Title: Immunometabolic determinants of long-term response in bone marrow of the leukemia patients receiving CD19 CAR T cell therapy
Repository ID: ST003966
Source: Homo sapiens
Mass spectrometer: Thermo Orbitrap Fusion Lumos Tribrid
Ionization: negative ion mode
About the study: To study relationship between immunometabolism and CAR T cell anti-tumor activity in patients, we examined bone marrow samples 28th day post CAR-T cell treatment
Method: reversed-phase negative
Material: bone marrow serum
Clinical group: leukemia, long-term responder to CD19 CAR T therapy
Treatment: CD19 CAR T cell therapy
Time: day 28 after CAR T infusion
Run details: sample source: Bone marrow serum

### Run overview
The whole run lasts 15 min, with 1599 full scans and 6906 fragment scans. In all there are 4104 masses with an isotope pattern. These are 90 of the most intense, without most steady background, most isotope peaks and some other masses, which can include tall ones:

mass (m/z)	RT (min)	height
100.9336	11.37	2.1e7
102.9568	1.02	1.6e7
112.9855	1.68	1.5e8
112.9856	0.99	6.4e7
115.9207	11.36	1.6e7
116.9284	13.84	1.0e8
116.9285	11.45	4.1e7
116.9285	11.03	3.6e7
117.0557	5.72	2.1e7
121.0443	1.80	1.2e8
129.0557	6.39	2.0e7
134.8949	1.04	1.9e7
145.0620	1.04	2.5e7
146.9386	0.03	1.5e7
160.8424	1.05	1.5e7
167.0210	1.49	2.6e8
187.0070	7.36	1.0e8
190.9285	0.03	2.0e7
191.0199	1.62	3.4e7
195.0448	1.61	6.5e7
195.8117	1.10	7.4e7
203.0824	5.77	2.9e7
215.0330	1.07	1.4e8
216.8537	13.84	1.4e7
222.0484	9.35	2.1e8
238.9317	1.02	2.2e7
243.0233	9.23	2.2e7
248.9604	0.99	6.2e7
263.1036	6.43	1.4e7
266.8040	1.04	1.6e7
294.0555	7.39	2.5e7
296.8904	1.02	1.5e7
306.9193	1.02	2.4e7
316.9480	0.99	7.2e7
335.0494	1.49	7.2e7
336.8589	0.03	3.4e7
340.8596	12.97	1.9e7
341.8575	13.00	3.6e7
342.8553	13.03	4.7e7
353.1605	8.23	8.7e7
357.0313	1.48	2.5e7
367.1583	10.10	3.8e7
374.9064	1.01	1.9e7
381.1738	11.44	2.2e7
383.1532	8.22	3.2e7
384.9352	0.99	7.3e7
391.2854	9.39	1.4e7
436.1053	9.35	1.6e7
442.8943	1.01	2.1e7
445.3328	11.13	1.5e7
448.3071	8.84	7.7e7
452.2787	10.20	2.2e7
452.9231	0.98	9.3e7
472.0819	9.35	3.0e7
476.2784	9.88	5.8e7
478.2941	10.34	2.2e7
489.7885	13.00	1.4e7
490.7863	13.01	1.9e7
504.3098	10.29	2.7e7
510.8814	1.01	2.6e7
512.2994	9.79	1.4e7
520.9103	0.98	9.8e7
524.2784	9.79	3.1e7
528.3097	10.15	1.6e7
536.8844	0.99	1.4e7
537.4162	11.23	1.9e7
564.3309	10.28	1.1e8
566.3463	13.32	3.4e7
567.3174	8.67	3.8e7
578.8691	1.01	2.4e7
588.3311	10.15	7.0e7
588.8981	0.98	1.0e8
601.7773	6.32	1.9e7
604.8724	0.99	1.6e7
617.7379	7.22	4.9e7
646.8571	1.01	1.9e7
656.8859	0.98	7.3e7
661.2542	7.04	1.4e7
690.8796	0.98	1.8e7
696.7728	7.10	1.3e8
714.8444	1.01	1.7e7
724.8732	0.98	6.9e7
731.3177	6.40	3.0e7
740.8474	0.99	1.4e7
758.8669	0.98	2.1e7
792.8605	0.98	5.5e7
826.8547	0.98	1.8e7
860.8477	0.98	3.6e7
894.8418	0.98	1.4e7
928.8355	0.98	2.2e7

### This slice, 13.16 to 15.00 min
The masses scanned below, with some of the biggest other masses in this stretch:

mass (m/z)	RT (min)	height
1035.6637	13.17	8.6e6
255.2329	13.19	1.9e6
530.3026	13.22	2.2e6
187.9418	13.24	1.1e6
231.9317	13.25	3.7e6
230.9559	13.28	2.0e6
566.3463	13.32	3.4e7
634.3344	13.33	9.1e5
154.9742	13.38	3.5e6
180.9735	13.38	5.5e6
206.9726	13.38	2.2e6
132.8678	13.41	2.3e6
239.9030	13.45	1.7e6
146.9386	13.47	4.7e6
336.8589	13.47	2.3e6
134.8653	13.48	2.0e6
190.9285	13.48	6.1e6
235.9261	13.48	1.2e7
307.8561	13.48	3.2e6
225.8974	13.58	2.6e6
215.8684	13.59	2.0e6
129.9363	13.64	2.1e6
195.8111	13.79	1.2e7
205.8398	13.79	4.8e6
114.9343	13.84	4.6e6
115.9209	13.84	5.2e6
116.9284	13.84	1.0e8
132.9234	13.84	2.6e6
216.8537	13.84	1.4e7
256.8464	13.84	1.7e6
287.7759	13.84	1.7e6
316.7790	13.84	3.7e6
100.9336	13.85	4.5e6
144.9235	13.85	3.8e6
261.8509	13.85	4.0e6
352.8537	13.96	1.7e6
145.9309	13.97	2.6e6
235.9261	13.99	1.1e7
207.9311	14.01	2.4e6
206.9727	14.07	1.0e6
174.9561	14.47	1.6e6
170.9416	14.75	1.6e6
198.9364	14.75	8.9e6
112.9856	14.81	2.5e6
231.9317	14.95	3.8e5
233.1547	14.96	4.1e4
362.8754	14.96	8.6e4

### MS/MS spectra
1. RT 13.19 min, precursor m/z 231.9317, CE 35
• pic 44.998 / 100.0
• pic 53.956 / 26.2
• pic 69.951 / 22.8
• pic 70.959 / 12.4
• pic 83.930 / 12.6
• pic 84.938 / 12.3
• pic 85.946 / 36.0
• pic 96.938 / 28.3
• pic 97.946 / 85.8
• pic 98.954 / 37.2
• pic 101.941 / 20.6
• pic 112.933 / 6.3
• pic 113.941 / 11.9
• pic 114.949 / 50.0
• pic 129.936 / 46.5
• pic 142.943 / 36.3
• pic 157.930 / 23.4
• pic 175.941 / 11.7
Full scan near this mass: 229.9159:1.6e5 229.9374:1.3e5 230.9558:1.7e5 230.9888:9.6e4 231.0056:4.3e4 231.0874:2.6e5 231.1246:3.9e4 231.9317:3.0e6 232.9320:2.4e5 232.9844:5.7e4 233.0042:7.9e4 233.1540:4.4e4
Likely inorganic or metal-containing ion. (p = 0.80)

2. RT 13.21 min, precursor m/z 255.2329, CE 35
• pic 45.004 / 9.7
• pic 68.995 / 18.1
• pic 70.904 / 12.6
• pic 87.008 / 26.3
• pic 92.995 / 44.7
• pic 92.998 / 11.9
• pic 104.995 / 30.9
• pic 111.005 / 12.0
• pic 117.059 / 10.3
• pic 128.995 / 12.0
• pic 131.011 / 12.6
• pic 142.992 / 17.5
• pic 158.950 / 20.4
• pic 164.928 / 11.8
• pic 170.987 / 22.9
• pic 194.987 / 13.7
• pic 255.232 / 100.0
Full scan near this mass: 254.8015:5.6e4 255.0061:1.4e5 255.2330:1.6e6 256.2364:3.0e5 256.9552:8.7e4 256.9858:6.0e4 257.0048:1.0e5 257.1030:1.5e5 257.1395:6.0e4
Best ion formula, uncertain: C16H31O2-. This scan alone may not settle the call. Much of the strong signal is not assigned to this ion.

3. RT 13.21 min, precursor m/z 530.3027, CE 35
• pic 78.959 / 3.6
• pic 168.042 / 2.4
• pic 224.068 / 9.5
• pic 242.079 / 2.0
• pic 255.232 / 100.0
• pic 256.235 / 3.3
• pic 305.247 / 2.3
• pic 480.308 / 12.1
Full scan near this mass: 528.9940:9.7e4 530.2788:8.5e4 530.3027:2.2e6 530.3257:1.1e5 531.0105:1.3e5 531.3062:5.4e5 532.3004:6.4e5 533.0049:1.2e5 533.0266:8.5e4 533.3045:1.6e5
Probably LPC 16:0, C24H50NO7P, as [M+Cl]-. (p = 0.84).
Annotated peaks:
  m/z 255.232 C16H31O2-

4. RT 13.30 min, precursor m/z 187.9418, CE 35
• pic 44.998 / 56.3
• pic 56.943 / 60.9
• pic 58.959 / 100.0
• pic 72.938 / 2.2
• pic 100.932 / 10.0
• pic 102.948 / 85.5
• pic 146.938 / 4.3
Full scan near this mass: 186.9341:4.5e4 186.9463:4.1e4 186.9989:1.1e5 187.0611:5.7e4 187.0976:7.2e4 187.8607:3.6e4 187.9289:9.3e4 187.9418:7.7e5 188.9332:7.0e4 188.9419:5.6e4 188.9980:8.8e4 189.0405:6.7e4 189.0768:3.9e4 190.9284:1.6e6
Likely inorganic or metal-containing ion. (p = 0.80)

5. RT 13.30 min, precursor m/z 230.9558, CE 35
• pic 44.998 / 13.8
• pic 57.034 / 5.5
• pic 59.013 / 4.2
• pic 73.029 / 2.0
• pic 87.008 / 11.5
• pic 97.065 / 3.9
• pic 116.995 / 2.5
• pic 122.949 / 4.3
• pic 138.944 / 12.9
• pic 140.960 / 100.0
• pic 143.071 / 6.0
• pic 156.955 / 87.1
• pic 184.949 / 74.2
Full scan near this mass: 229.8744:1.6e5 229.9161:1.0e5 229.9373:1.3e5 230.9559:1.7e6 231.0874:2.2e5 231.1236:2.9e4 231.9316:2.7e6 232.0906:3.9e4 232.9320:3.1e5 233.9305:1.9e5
Precursor loses CH2O2 to 184.949, C2H2O3 to 156.955. Formula candidates: C4H8O5PS2- 0.08.

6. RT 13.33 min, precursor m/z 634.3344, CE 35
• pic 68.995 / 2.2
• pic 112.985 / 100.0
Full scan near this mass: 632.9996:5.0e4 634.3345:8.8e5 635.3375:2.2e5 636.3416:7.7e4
Best ion formula, uncertain: C28H54NNaO11P-. Another ion of the same compound would help confirm this. (p = 0.77).
Annotated peaks:
  m/z 112.985 C2H2NaO4-

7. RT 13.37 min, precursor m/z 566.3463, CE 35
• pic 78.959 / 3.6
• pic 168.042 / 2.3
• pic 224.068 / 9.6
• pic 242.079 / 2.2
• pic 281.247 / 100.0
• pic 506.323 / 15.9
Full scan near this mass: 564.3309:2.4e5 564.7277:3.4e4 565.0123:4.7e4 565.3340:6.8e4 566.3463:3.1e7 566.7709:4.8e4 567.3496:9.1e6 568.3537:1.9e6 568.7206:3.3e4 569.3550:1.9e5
Fragments are those of a lysophosphatidylcholine. Mass fits LPC 18:1, C26H52NO7P, as [M+HCOO]-.
Annotated peaks:
  m/z 506.323 C25H49NO7P- loss of C2H4O2
  m/z 281.247 C18H33O2-
  m/z 224.068 C7H15NO5P-

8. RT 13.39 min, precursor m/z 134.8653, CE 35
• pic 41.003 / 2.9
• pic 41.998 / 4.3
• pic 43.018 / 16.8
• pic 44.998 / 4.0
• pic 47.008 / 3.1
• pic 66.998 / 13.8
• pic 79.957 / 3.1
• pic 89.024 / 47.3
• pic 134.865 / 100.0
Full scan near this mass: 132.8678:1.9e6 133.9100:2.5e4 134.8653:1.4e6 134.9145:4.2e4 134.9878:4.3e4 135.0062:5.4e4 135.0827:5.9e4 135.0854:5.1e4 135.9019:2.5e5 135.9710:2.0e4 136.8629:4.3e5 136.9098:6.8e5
No confident match or formula.

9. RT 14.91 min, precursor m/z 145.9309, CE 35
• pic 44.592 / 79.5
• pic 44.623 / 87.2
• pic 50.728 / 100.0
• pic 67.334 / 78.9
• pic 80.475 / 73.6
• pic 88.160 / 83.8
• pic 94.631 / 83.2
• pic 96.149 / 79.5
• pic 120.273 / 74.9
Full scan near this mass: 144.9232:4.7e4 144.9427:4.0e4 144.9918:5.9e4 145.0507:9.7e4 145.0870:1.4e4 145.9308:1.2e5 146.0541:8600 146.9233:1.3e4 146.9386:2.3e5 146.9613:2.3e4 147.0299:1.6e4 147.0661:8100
Likely inorganic or metal-containing ion. This scan alone may not settle the call. (p = 0.78)

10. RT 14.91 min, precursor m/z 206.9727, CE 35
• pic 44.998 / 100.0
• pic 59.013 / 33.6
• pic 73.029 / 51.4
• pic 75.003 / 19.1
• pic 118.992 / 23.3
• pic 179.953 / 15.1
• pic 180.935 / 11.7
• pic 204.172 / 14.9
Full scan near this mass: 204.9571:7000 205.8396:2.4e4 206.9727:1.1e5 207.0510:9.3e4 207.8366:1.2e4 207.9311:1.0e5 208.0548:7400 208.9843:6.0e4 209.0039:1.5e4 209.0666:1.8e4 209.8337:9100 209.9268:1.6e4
Unassigned.

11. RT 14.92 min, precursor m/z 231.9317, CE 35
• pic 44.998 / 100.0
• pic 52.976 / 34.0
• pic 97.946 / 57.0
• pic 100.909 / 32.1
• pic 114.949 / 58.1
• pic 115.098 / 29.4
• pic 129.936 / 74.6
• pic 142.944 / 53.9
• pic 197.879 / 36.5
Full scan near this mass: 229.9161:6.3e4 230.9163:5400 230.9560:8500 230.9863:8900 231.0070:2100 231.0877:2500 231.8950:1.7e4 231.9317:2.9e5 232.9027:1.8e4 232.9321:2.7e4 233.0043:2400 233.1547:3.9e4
Likely inorganic or metal-containing ion. (p = 0.65)

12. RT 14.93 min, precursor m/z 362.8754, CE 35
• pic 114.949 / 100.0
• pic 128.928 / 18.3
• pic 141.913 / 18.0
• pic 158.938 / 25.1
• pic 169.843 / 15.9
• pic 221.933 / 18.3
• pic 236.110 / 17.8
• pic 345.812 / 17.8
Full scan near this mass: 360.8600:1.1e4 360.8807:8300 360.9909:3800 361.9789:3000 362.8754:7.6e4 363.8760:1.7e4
Likely inorganic or metal-containing ion. (p = 0.65)

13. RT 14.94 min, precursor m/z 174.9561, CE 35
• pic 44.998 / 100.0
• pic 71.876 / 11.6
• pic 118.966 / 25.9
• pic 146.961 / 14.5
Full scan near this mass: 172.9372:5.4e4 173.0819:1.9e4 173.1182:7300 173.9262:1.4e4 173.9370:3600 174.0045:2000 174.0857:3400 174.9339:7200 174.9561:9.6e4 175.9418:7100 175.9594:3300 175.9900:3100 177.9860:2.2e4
Likely inorganic or metal-containing ion. (p = 0.80)

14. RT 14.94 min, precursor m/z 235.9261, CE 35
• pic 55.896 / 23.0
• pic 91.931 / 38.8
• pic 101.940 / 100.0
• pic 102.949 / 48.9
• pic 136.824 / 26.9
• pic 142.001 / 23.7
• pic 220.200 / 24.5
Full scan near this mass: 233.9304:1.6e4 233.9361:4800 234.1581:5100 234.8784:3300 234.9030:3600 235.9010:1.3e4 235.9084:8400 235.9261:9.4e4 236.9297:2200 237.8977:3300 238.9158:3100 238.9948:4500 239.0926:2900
Likely inorganic or metal-containing ion. (p = 0.65)

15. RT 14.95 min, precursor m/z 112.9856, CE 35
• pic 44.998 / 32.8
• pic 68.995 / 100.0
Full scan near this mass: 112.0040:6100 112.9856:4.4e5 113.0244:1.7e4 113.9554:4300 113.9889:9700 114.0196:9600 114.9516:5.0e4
[M-H]- of C2HF3O2, probably Trifluoroacetic acid, O=C(O)C(F)(F)F. (p = 0.81). Likely class: Carboxylic acids and derivatives.
Annotated peaks:
  m/z 68.995 CF3- loss of CO2
Candidates for C2HF3O2 [M-H]-, with the chance of each:
  Trifluoroacetic acid, O=C(O)C(F)(F)F, p=0.81
  something else, p=0.19

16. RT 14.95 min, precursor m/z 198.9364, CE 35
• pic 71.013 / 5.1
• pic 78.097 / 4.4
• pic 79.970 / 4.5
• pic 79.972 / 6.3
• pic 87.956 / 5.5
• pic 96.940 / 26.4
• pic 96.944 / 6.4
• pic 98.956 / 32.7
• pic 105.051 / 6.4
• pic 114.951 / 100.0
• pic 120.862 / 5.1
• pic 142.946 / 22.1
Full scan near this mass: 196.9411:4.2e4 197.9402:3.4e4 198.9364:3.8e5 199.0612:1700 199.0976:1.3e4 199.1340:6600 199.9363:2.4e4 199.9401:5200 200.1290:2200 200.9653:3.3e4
Likely inorganic or metal-containing ion. (p = 0.80)

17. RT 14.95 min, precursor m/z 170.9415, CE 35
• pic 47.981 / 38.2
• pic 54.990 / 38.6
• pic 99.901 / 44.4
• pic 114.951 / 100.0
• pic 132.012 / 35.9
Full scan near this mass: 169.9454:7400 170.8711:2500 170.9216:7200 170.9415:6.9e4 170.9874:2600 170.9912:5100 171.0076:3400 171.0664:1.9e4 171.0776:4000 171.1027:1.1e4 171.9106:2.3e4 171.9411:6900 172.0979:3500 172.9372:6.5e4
Likely inorganic or metal-containing ion. (p = 0.65)

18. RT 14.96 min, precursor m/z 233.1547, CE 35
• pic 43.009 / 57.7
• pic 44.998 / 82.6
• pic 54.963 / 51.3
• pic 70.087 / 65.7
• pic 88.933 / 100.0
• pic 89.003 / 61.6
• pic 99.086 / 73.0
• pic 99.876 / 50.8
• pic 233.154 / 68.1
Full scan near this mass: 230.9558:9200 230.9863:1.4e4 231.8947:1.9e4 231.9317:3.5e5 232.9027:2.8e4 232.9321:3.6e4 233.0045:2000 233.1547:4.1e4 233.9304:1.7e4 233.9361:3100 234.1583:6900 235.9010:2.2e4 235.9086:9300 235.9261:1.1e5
Best ion formula, uncertain: C15H21O2-. Much of the strong signal is not assigned to this ion. The spectrum may be mixed.

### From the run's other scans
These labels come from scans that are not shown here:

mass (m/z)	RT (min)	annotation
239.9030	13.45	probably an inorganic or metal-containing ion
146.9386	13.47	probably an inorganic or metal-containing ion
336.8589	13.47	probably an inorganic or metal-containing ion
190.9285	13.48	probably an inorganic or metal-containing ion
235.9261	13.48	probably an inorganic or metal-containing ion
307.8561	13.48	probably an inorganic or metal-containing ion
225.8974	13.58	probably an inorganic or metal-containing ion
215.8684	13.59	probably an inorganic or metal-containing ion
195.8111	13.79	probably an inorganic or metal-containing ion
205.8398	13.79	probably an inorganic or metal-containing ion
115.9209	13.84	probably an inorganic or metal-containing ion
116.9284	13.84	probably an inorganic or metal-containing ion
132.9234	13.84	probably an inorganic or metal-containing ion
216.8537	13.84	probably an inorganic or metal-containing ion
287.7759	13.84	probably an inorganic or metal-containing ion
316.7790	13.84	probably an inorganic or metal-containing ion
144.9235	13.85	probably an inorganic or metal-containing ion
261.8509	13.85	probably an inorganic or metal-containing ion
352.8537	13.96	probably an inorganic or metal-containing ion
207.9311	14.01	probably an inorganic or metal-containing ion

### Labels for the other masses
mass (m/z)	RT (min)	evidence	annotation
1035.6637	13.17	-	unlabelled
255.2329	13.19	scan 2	tentatively C16H31O2- (the spectrum may be mixed)
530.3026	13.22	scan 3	likely LPC 16:0, C24H50NO7P [M+Cl]-
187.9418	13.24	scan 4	probably an inorganic or metal-containing ion
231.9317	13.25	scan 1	probably an inorganic or metal-containing ion
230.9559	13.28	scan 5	unlabelled
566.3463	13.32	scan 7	LPC 18:1, C26H52NO7P [M+HCOO]-
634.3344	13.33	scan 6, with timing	probably [M+HCOO+HCOONa]- of the molecule that gives 566.3463 (LPC 18:1)
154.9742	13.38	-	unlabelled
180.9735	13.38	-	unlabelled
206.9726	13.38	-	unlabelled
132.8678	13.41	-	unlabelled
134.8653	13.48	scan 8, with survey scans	probably an isotope peak of 132.8678
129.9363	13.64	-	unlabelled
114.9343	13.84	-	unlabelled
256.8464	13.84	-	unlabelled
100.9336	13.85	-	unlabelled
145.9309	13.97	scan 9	probably an inorganic or metal-containing ion
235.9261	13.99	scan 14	probably an inorganic or metal-containing ion
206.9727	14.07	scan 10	unlabelled
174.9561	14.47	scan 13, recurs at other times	probably an inorganic or metal-containing ion (perhaps background, or a peak's tail)
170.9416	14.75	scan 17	probably an inorganic or metal-containing ion
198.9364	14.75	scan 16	probably an inorganic or metal-containing ion
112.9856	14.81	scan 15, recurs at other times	likely Trifluoroacetic acid, C2HF3O2 [M-H]-, usually a lab contaminant (perhaps background, or a peak's tail)
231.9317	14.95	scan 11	probably an inorganic or metal-containing ion
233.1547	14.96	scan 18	tentatively C15H21O2- (the spectrum may be mixed)
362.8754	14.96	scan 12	probably an inorganic or metal-containing ion

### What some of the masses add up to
- At 13.32 min, 2 masses probably come from one molecule, LPC 18:1 (C26H52NO7P): 566.3463 [M+HCOO]- and 634.3344 [M+HCOO+HCOONa]-.